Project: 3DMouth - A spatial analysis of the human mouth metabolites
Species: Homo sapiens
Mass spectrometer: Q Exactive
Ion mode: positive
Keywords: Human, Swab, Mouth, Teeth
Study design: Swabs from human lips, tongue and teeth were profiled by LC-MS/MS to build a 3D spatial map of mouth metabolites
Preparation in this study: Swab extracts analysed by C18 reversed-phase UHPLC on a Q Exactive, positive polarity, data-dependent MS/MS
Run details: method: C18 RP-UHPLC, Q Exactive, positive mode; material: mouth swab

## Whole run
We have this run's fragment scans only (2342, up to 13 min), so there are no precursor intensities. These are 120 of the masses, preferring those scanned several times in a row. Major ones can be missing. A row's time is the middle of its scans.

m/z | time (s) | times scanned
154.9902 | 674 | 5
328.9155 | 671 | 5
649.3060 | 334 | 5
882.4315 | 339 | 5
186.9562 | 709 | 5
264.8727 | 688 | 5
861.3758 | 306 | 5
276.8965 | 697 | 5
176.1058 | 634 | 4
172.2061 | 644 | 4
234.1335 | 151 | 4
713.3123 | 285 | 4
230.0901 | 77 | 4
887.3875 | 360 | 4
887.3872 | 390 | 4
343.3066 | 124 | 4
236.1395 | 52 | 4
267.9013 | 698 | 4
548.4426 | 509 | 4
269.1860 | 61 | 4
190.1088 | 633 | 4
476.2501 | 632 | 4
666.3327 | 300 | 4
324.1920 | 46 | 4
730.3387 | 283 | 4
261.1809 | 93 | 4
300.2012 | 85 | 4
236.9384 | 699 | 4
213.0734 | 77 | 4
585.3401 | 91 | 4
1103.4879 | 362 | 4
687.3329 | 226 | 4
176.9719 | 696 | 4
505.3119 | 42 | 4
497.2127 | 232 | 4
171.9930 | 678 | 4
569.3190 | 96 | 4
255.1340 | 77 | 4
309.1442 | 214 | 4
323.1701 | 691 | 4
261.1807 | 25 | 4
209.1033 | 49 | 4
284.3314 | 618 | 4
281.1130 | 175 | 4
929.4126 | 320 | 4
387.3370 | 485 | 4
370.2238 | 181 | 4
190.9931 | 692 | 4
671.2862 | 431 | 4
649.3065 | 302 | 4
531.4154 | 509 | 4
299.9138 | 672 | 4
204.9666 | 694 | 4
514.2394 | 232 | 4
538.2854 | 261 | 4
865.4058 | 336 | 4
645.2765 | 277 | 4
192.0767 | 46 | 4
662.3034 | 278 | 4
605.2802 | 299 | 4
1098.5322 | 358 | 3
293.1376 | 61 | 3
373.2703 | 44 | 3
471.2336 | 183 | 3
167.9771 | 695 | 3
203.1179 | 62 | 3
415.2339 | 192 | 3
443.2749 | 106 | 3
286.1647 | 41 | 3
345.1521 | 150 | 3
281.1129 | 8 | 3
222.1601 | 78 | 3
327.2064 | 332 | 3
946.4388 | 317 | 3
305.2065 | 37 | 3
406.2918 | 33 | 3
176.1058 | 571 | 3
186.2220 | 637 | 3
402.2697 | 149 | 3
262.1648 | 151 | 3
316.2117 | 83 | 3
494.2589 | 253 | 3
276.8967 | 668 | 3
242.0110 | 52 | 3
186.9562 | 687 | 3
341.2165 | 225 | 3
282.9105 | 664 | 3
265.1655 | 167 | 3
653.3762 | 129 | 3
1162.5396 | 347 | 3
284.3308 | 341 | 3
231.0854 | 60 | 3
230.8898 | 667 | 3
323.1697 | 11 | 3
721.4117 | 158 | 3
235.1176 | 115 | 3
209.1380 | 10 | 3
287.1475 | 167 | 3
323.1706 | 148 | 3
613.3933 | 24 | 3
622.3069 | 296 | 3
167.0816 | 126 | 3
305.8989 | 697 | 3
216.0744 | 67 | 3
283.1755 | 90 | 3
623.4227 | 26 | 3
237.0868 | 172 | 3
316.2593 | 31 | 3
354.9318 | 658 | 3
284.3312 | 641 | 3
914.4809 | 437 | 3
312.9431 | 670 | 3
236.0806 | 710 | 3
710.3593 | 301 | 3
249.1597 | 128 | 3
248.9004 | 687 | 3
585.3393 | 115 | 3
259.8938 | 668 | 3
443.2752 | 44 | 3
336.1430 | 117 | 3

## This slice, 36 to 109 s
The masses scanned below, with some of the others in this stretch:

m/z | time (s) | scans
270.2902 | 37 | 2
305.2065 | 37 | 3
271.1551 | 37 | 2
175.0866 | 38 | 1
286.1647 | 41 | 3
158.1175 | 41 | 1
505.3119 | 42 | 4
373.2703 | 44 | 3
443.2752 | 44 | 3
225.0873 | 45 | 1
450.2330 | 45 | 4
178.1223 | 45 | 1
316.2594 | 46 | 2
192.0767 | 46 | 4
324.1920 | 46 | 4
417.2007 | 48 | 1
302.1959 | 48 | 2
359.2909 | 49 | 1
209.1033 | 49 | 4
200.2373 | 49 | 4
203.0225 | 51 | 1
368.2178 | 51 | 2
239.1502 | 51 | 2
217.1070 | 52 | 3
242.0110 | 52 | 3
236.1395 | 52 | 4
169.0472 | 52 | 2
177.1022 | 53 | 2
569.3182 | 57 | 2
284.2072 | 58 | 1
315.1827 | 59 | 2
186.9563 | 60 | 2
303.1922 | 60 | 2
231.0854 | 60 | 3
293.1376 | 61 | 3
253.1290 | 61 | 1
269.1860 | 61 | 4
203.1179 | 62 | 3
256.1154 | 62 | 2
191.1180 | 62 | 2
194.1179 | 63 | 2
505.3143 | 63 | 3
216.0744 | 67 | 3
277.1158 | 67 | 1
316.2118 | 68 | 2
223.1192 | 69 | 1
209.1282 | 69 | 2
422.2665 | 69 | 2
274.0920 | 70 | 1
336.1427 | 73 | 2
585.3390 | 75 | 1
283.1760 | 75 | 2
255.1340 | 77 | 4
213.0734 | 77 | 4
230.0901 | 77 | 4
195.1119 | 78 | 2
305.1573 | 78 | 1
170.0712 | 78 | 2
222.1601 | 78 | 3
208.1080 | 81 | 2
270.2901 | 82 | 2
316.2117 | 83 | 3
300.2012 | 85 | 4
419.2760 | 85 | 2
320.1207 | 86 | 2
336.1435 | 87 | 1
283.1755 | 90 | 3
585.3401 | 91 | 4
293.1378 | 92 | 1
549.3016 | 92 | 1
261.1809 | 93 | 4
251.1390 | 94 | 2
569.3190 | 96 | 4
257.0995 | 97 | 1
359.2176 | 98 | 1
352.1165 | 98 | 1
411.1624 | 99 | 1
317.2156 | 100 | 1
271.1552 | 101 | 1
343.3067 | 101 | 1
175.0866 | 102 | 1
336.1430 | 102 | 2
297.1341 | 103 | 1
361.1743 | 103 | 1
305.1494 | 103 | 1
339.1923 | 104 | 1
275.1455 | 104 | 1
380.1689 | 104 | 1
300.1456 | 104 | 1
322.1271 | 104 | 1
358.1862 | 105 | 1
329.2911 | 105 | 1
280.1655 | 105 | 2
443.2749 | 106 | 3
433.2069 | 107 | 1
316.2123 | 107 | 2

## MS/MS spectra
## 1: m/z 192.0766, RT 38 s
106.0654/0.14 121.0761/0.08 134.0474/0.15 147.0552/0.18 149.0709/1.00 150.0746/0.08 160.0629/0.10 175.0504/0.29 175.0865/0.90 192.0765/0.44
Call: Ion C9H10N3O2+, likely [M+H]+ of C9H9N3O2; structure open.
Annotated peaks: 106.0654 C7H8N+ (C2H2N2O2 lost); 121.0761 C7H9N2+ (C2HNO2 lost); 147.0552 C8H7N2O+ (CH3NO lost); 149.0709 C8H9N2O+ (HNCO lost); 175.0504 C9H7N2O2+ (NH3 lost); 192.0765 C9H10N3O2+ precursor

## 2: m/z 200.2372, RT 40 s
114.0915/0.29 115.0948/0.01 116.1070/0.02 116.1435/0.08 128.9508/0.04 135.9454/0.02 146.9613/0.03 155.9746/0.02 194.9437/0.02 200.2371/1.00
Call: Tentative composition C13H30N+.

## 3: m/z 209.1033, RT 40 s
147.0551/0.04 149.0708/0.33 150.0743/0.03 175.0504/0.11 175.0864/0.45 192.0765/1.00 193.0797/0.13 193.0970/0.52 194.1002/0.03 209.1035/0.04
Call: Comes out with scan 1, and together they fit one molecule, C9H9N3O2, as [M+H]+ there and [M+NH4]+ here. That would make the ion C9H13N4O2+.
Ranked candidates for C9H12N4O2 [M+H]+: [3-(carbamoylamino)-4-methylphenyl]urea, Cc1ccc(NC(N)=O)cc1NC(N)=O 41%; [3-(carbamoylamino)-2-methylphenyl]urea, Cc1c(NC(N)=O)cccc1NC(N)=O 3%; none of these 56%
Annotated peaks: 147.0551 C8H7N2O+ (CH6N2O lost); 149.0708 C8H9N2O+ (CH4N2O lost); 192.0765 C9H10N3O2+ (NH3 lost); 209.1035 C9H13N4O2+ precursor

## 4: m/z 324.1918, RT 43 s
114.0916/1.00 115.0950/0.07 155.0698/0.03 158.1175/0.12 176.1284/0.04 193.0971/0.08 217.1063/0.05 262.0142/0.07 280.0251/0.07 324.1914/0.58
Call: Ion C16H26N3O4+, likely [M+H]+ of C16H25N3O4; structure open.
Annotated peaks: 114.0916 C6H12NO+; 158.1175 C8H16NO2+ (C8H10N2O2 lost); 176.1284 C8H18NO3+ (C8H8N2O lost); 193.0971 C10H13N2O2+ (C6H13NO2 lost); 324.1914 C16H26N3O4+ precursor

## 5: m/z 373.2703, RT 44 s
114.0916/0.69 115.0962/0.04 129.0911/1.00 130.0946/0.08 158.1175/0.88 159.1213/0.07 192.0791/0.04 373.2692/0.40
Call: Tentative formulas, best first: C19H37N2O5+ 0.40.

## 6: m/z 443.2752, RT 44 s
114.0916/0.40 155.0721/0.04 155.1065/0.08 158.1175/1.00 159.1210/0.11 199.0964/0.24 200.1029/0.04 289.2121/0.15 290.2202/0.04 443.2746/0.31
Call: Tentative formulas, best first: C22H39N2O7+ 0.20.

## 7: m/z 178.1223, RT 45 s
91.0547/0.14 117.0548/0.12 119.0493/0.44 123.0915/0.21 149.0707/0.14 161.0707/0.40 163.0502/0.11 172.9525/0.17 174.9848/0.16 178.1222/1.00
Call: Ion formula C11H16NO+; adduct and structure open. A better scan would help confirm this.

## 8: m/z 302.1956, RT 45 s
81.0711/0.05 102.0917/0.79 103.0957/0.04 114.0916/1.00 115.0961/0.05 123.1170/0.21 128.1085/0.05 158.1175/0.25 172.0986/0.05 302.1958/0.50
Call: Ion C15H28NO5+, likely [M+H]+ of C15H27NO5; structure open. A better scan would help confirm this.
Ranked candidates for C15H27NO5 [M+H]+: CC1(C)CC(O)CC(C)(C)N1CCOC(=O)CCC(=O)O 42%; none of these 58%
Annotated peaks: 81.0711 C6H9+; 102.0917 C5H12NO+; 114.0916 C6H12NO+ (C9H16O4 lost); 123.1170 C9H15+ (C6H13NO5 lost); 128.1085 C7H14NO+ (C8H14O4 lost); 158.1175 C8H16NO2+ (C7H12O3 lost); 172.0986 C8H14NO3+ (C7H14O2 lost); 302.1958 C15H28NO5+ precursor

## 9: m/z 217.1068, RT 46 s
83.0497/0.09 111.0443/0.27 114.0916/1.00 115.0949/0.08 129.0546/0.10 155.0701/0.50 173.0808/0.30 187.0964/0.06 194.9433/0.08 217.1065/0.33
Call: Tentative composition C10H17O5+. Class: Carboxylic acids and derivatives.
Annotated peaks: 83.0497 C5H7O+ (C5H10O4 lost); 111.0443 C6H7O2+ (C4H10O3 lost); 129.0546 C6H9O3+ (C4H8O2 lost); 173.0808 C8H13O4+ (C2H4O lost); 187.0964 C9H15O4+ (CH2O lost); 217.1065 C10H17O5+ precursor

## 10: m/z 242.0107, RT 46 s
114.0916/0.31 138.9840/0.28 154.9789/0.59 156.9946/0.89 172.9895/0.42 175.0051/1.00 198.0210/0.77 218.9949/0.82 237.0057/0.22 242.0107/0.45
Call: Likely iron adduct ion: FeC8H12NO4+.

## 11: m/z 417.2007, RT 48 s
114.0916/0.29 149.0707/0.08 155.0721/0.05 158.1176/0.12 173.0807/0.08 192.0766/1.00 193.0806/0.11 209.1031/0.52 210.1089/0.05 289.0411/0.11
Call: Tentative composition C18H25N8O4+. Another ion of the same compound would help confirm this.
Annotated peaks: 114.0916 C6H12NO+; 149.0707 C8H9N2O+; 158.1176 C8H16NO2+; 192.0766 C9H10N3O2+; 209.1031 C9H13N4O2+; 289.0411 C9H5N8O4+ (C9H20 lost)

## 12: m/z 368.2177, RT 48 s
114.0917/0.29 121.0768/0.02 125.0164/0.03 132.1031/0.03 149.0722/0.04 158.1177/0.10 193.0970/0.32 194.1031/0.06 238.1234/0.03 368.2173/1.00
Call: Tentative composition C18H30N3O5+.
Annotated peaks: 114.0917 C6H12NO+; 121.0768 C7H9N2+; 132.1031 C6H14NO2+; 149.0722 C8H9N2O+; 158.1177 C8H16NO2+; 193.0970 C10H13N2O2+ (C8H17NO3 lost); 238.1234 C16H16NO+; 368.2173 C18H30N3O5+ precursor

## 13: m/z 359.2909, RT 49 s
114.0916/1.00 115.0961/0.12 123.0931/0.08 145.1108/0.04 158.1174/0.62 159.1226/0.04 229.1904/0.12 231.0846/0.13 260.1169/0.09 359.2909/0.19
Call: Tentative formulas, best first: C19H39N2O4+ 0.62. Top candidate: [M+H]+ of C19H38N2O4. Assuming C19H39N2O4+: peaks explained: 229.1904 C12H25N2O2+, 158.1174 C8H16NO2+, 123.0931 C7H11N2+, 114.0916 C6H12NO+.

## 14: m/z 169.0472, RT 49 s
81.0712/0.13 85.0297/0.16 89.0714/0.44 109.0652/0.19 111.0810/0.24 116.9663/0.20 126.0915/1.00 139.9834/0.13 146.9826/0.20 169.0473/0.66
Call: Tentative composition C6H10NaO4+. Some main peaks are unassigned, so the spectrum may be mixed.

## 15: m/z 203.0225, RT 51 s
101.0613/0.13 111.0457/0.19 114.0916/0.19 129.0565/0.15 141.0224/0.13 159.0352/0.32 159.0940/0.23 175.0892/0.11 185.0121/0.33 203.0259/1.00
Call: Mass differences fit H2O to 185.0121.

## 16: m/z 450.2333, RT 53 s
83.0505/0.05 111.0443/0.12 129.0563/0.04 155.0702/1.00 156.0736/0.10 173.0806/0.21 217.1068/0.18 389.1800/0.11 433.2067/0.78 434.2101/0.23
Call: Likely 1,4,7,14,17,20-hexaoxacyclohexacosane-8,13,21,26-tetrone, O=C1CCCCC(=O)OCCOCCOC(=O)CCCCC(=O)OCCOCCO1 (C20H32O10, [M+NH4]+).
Ranked candidates for C20H32O10 [M+NH4]+: 1,4,7,14,17,20-hexaoxacyclohexacosane-8,13,21,26-tetrone, O=C1CCCCC(=O)OCCOCCOC(=O)CCCCC(=O)OCCOCCO1 74%; none of these 26%
Annotated peaks: 83.0505 C5H7O+; 111.0443 C6H7O2+; 173.0806 C8H13O4+; 217.1068 C10H17O5+; 389.1800 C18H29O9+ (C2H7NO lost); 433.2067 C20H33O10+ (NH3 lost)

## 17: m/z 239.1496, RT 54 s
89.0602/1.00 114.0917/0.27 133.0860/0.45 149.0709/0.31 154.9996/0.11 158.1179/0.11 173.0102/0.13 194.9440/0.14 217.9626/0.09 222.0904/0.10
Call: Ion C10H23O6+, likely [M+H]+ of C10H22O6; structure open.
Ranked candidates for C10H22O6 [M+H]+: pentaethylene glycol, OCCOCCOCCOCCOCCO 43%; none of these 57%
Annotated peaks: 89.0602 C4H9O2+ (C6H14O4 lost); 133.0860 C6H13O3+ (C4H10O3 lost)

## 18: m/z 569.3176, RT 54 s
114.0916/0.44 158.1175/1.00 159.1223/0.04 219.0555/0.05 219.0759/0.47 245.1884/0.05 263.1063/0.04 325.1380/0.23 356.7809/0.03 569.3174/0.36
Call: Tentative composition C27H45N4O9+.
Annotated peaks: 114.0916 C6H12NO+; 158.1175 C8H16NO2+; 569.3174 C27H45N4O9+ precursor

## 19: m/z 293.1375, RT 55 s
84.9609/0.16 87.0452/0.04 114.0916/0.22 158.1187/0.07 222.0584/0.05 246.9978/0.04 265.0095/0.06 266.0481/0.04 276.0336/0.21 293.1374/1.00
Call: By mass alone: 87.0452 C4H7O2+.

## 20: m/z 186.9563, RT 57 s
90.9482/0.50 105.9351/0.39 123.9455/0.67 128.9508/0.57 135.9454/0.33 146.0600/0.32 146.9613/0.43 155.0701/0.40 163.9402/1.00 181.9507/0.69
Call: Reads as inorganic or metal-containing ion.

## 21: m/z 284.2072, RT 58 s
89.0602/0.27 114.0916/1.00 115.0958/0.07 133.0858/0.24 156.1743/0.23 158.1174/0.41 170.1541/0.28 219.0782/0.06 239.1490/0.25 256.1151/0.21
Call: Tentative composition C12H30NO6+. A better scan would help confirm this.
Annotated peaks: 89.0602 C4H9O2+; 133.0858 C6H13O3+; 156.1743 C10H22N+; 170.1541 C10H20NO+; 239.1490 C10H23O6+ (C2H7N lost)

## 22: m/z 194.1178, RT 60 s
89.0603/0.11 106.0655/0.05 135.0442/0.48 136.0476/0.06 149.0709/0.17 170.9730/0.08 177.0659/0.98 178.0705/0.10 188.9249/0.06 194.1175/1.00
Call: Ion formula C11H16NO2+; adduct and structure open.

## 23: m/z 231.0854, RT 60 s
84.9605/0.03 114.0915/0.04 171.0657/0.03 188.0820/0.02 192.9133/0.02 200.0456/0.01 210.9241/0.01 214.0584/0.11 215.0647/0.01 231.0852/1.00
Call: Ion C9H12N4NaO2+, likely [M+Na]+ of C9H12N4O2; structure open.
Annotated peaks: 114.0915 C6H12NO+ (C3N3NaO lost); 171.0657 C7H8N4Na+ (C2H4O2 lost); 188.0820 C8H11N3NaO+ (HNCO lost); 200.0456 C8H7N3NaO2+ (CH5N lost); 214.0584 C9H9N3NaO2+ (NH3 lost); 231.0852 C9H12N4NaO2+ precursor

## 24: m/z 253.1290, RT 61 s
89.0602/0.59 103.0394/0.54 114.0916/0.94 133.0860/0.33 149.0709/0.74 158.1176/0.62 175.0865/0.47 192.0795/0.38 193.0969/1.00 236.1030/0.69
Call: Mass differences fit NH3 to 236.1030. Tentative formulas, best first: C11H17N4O3+ 0.81. Top candidate: [M+H]+ of C11H16N4O3. Assuming C11H17N4O3+: peaks explained: 236.1030 C11H14N3O3+, 193.0969 C10H13N2O2+, 175.0865 C10H11N2O+, 158.1176 C8H16NO2+, 149.0709 C8H9N2O+, 114.0916 C6H12NO+, 103.0394 C4H7O3+.

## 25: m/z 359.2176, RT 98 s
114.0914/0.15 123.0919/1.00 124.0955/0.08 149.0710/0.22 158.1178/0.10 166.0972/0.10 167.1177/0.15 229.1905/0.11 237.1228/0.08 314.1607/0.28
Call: Mass differences fit C2H7N to 314.1607. Tentative formulas, best first: C17H31N2O6+ 0.22.

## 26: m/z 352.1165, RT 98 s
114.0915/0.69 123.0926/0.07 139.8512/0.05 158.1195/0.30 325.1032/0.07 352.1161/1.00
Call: Tentative formulas, best first: C13H23NO8P+ 0.09; C16H22N3O2S2+ 0.09.

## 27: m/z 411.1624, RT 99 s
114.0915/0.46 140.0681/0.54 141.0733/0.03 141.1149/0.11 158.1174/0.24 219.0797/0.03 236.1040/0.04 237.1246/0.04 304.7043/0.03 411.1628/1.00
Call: Ion C16H23N6O7+, likely [M+H]+ of C16H22N6O7; structure open. A better scan would help confirm this.
Annotated peaks: 114.0915 C6H12NO+; 141.1149 C6H13N4+; 158.1174 C8H16NO2+; 236.1040 C11H14N3O3+ (C5H9N3O4 lost); 237.1246 C12H17N2O3+ (C4H6N4O4 lost); 411.1628 C16H23N6O7+ precursor

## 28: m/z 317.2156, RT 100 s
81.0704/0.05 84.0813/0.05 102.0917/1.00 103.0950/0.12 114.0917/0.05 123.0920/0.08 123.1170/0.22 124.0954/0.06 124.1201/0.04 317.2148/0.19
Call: Ion C16H30NO5+, likely [M+H]+ of C16H29NO5; structure open. What was isolated is the M+1 isotope of that ion.

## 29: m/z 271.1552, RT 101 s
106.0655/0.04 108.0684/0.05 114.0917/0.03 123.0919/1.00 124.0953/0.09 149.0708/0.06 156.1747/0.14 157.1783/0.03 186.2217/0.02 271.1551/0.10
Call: Ion C15H19N4O+, likely [M+H]+ of C15H18N4O; structure open.
Ranked candidates for C15H18N4O [M+H]+: 1,3-bis(5-amino-2-methylphenyl)urea, Cc1ccc(N)cc1NC(=O)Nc1cc(N)ccc1C 45%; 1,3-bis(3-amino-4-methylphenyl)urea, Cc1ccc(NC(=O)Nc2ccc(C)c(N)c2)cc1N 5%; 1,3-bis(3-amino-2-methylphenyl)urea, Cc1c(N)cccc1NC(=O)Nc1cccc(N)c1C 3%; none of these 47%
Annotated peaks: 106.0655 C7H8N+ (C8H11N3O lost); 123.0919 C7H11N2+ (C8H8N2O lost); 149.0708 C8H9N2O+ (C7H10N2 lost); 271.1551 C15H19N4O+ precursor

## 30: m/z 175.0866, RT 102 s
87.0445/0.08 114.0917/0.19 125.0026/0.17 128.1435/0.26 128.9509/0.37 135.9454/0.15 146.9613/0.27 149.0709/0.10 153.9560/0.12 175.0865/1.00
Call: No annotation.

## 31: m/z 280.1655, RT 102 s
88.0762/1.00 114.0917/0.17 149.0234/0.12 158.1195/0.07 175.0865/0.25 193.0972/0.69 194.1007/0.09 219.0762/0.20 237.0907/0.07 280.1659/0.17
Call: Tentative composition C14H22N3O3+.
Annotated peaks: 88.0762 C4H10NO+ (C10H12N2O2 lost); 114.0917 C6H12NO+ (C8H10N2O2 lost); 149.0234 C8H5O3+ (C6H17N3 lost); 158.1195 C8H16NO2+ (C6H6N2O lost); 175.0865 C10H11N2O+ (C4H11NO2 lost); 193.0972 C10H13N2O2+ (C4H9NO lost); 280.1659 C14H22N3O3+ precursor

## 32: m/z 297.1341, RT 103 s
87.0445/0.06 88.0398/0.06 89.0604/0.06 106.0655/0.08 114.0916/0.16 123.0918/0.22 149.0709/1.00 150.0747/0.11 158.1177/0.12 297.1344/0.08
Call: Possibly a dimer of the ion at 149.0709. By mass alone: 89.0604 C4H9O2+, 88.0398 C3H6NO2+, 87.0445 C4H7O2+. Tentative formulas, best first: C16H17N4O2+ 0.35.

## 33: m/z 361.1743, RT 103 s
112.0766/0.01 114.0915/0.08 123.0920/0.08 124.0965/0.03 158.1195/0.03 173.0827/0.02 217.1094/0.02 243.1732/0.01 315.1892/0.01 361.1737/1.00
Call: Ion C17H26N2NaO5+, likely [M+Na]+ of C17H26N2O5; structure open. Another ion of the same compound would help confirm this.
Annotated peaks: 112.0766 C6H10NO+; 114.0915 C6H12NO+; 123.0920 C7H11N2+; 158.1195 C8H16NO2+; 173.0827 C8H13O4+ (C9H13N2NaO lost); 217.1094 C10H17O5+ (C7H9N2Na lost); 361.1737 C17H26N2NaO5+ precursor

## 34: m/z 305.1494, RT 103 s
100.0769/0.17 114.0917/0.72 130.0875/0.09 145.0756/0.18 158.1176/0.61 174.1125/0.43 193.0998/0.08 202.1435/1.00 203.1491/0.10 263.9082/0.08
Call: Tentative formulas, best first: C16H21N2O4+ 0.36.

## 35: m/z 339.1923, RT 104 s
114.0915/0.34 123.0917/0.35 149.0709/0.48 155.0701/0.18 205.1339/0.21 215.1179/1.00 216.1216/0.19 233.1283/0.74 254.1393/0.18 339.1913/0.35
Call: Elutes with scan 33, and the two masses fit one molecule, C17H26N2O5, as [M+Na]+ there and [M+H]+ here. The ion is then C17H27N2O5+.
Annotated peaks: 114.0915 C6H12NO+; 123.0917 C7H11N2+; 149.0709 C8H9N2O+ (C9H18O4 lost); 205.1339 C12H17N2O+ (C5H10O4 lost); 233.1283 C13H17N2O2+ (C4H10O3 lost); 254.1393 C13H20NO4+ (C4H7NO lost); 339.1913 C17H27N2O5+ precursor

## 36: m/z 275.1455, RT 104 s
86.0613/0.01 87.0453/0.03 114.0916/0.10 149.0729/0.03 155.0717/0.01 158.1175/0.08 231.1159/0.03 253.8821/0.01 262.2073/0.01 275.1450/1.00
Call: Tentative composition C11H24NaO6+. Another ion of the same compound would help confirm this.

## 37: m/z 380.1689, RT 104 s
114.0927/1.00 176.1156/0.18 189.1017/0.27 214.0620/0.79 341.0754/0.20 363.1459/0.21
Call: Tentative composition C18H23N5NaO3+.
Annotated peaks: 114.0927 C6H12NO+; 363.1459 C18H20N4NaO3+ (NH3 lost)

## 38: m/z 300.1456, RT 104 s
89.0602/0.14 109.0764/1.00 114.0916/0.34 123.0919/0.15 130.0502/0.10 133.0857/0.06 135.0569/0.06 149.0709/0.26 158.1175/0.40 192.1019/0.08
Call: By mass alone: 89.0602 C4H9O2+.

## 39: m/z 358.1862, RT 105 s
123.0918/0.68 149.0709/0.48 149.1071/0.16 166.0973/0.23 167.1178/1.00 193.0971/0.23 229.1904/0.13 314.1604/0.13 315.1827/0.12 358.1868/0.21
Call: Ion C18H24N5O3+, likely [M+H]+ of C18H23N5O3; structure open.
Annotated peaks: 123.0918 C7H11N2+; 149.0709 C8H9N2O+; 149.1071 C9H13N2+; 166.0973 C8H12N3O+ (C10H12N2O2 lost); 167.1178 C9H15N2O+ (C9H9N3O2 lost); 193.0971 C10H13N2O2+ (C8H11N3O lost); 314.1604 C16H20N5O2+ (C2H4O lost); 315.1827 C17H23N4O2+ (HNCO lost); 358.1868 C18H24N5O3+ precursor

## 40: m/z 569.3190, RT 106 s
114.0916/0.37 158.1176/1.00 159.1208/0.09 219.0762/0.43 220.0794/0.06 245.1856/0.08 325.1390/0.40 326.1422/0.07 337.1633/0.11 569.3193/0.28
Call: Tentative composition C27H45N4O9+.
Annotated peaks: 114.0916 C6H12NO+; 158.1176 C8H16NO2+; 219.0762 C11H11N2O3+; 245.1856 C12H25N2O3+; 569.3193 C27H45N4O9+ precursor

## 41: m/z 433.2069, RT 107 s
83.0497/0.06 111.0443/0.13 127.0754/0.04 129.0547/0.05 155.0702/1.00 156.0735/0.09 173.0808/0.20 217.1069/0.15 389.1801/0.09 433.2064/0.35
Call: Tentatively 1,4,7,14,17,20-hexaoxacyclohexacosane-8,13,21,26-tetrone, O=C1CCCCC(=O)OCCOCCOC(=O)CCCCC(=O)OCCOCCO1 (C20H32O10, [M+H]+). Class: Carboxylic acids and derivatives.
Ranked candidates for C20H32O10 [M+H]+: 1,4,7,14,17,20-hexaoxacyclohexacosane-8,13,21,26-tetrone, O=C1CCCCC(=O)OCCOCCOC(=O)CCCCC(=O)OCCOCCO1 67%; none of these 33%
Annotated peaks: 83.0497 C5H7O+; 111.0443 C6H7O2+; 127.0754 C7H11O2+; 129.0547 C6H9O3+; 173.0808 C8H13O4+; 217.1069 C10H17O5+; 389.1801 C18H29O9+ (C2H4O lost); 433.2064 C20H33O10+ precursor

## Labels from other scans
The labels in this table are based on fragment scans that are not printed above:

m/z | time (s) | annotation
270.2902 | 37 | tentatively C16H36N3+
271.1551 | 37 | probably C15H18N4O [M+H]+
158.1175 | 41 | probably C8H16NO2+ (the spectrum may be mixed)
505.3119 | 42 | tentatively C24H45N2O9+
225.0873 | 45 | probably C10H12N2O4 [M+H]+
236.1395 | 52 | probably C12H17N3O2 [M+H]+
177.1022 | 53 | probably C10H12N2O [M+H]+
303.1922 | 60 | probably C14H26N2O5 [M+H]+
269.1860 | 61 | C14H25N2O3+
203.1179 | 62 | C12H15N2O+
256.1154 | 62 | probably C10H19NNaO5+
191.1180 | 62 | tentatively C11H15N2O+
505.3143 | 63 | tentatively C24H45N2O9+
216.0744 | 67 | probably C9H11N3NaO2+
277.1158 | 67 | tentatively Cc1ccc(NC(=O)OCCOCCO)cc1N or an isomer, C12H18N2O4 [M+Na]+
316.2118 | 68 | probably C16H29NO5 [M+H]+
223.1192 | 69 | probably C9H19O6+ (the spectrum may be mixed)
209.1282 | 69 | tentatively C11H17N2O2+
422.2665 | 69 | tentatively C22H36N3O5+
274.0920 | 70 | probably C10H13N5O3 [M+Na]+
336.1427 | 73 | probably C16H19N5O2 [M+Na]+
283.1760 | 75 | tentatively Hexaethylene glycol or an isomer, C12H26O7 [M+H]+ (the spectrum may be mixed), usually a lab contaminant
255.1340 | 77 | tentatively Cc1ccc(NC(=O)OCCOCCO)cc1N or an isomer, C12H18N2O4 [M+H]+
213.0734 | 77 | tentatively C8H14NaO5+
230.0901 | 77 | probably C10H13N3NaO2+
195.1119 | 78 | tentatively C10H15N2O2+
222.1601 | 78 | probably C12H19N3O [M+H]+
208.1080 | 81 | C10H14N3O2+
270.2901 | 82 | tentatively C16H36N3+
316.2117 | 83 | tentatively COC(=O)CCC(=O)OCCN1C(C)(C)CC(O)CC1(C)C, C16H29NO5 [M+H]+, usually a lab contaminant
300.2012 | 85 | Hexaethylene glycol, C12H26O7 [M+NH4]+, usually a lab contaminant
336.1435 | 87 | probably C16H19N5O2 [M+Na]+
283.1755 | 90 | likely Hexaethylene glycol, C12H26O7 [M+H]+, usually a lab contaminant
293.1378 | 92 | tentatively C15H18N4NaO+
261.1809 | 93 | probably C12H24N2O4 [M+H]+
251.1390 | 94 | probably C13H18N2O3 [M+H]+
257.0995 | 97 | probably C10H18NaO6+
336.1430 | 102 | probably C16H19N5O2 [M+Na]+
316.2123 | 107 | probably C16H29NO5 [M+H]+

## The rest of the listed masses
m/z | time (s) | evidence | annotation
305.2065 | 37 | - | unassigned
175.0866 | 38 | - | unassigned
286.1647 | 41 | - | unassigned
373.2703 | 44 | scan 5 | unassigned
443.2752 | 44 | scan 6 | unassigned
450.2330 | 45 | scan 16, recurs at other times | likely 1,4,7,14,17,20-hexaoxacyclohexacosane-8,13,21,26-tetrone, C20H32O10 [M+NH4]+, usually a lab contaminant (perhaps background, or a peak's tail)
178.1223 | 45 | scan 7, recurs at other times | probably C11H16NO+ (perhaps background, or a peak's tail)
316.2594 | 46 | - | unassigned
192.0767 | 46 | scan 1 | probably C9H9N3O2 [M+H]+
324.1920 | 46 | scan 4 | probably C16H25N3O4 [M+H]+
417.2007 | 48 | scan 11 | tentatively C18H25N8O4+
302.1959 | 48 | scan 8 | probably C15H27NO5 [M+H]+
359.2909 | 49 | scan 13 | unassigned
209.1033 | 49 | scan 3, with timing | probably [M+NH4]+ of the molecule that gives 192.0767 (C9H9N3O2)
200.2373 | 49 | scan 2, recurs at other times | tentatively C13H30N+ (perhaps background, or a peak's tail)
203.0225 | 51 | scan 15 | unassigned
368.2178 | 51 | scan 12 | tentatively C18H30N3O5+
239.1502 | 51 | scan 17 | probably C10H22O6 [M+H]+
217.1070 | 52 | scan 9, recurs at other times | tentatively C10H17O5+ (perhaps background, or a peak's tail)
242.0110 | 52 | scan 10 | probably an iron adduct ion
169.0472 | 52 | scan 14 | tentatively C6H10NaO4+ (the spectrum may be mixed)
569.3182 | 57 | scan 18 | tentatively C27H45N4O9+
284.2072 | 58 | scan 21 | tentatively C12H30NO6+
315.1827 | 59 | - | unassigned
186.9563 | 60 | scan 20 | probably an inorganic or metal-containing ion
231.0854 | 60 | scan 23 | probably C9H12N4O2 [M+Na]+
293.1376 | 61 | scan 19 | unassigned
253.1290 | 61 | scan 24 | unassigned
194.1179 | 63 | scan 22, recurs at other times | probably C11H16NO2+ (perhaps background, or a peak's tail)
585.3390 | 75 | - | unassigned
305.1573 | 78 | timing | probably [M+Na]+ of the molecule that gives 283.1760 (tentatively Hexaethylene glycol or an isomer), usually a lab contaminant
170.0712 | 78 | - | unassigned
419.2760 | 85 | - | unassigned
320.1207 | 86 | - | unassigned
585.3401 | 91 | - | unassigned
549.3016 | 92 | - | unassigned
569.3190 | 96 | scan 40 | tentatively C27H45N4O9+
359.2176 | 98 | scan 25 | unassigned
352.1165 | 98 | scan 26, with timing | probably [M+K]+ of the molecule that gives 336.1430 (C16H19N5O2)
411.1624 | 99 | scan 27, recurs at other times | probably C16H22N6O7 [M+H]+ (perhaps background, or a peak's tail)
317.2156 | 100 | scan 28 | perhaps an isotope peak of C16H30NO5+
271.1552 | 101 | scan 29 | probably C15H18N4O [M+H]+
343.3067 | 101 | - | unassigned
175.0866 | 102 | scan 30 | unassigned
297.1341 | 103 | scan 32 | unassigned
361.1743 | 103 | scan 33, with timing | probably [M+Na]+ of the molecule that gives 339.1923 (C17H26N2O5)
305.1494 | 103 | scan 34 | unassigned
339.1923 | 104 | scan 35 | probably C17H26N2O5 [M+H]+
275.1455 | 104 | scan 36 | tentatively C11H24NaO6+
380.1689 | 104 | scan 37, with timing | probably [M+Na]+ of the molecule that gives 358.1862 (C18H23N5O3)
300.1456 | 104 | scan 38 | unassigned
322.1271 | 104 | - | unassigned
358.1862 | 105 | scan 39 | probably C18H23N5O3 [M+H]+
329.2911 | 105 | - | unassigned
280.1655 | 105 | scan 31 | tentatively C14H22N3O3+
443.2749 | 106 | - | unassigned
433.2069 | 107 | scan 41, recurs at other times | tentatively 1,4,7,14,17,20-hexaoxacyclohexacosane-8,13,21,26-tetrone, C20H32O10 [M+H]+, usually a lab contaminant (perhaps background, or a peak's tail)

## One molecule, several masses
- At 46 s, 2 masses probably come from one molecule, C9H9N3O2: 192.0767 [M+H]+ and 209.1033 [M+NH4]+.
- At 75 s, 2 masses probably come from one molecule, tentatively Hexaethylene glycol or an isomer (C12H26O7), usually a lab contaminant: 283.1760 [M+H]+ and 305.1573 [M+Na]+.
- At 102 s, 2 masses probably come from one molecule, C16H19N5O2: 336.1430 [M+Na]+ and 352.1165 [M+K]+.
- At 104 s, 2 masses probably come from one molecule, C17H26N2O5: 339.1923 [M+H]+ and 361.1743 [M+Na]+.
- At 105 s, 2 masses probably come from one molecule, C18H23N5O3: 358.1862 [M+H]+ and 380.1689 [M+Na]+.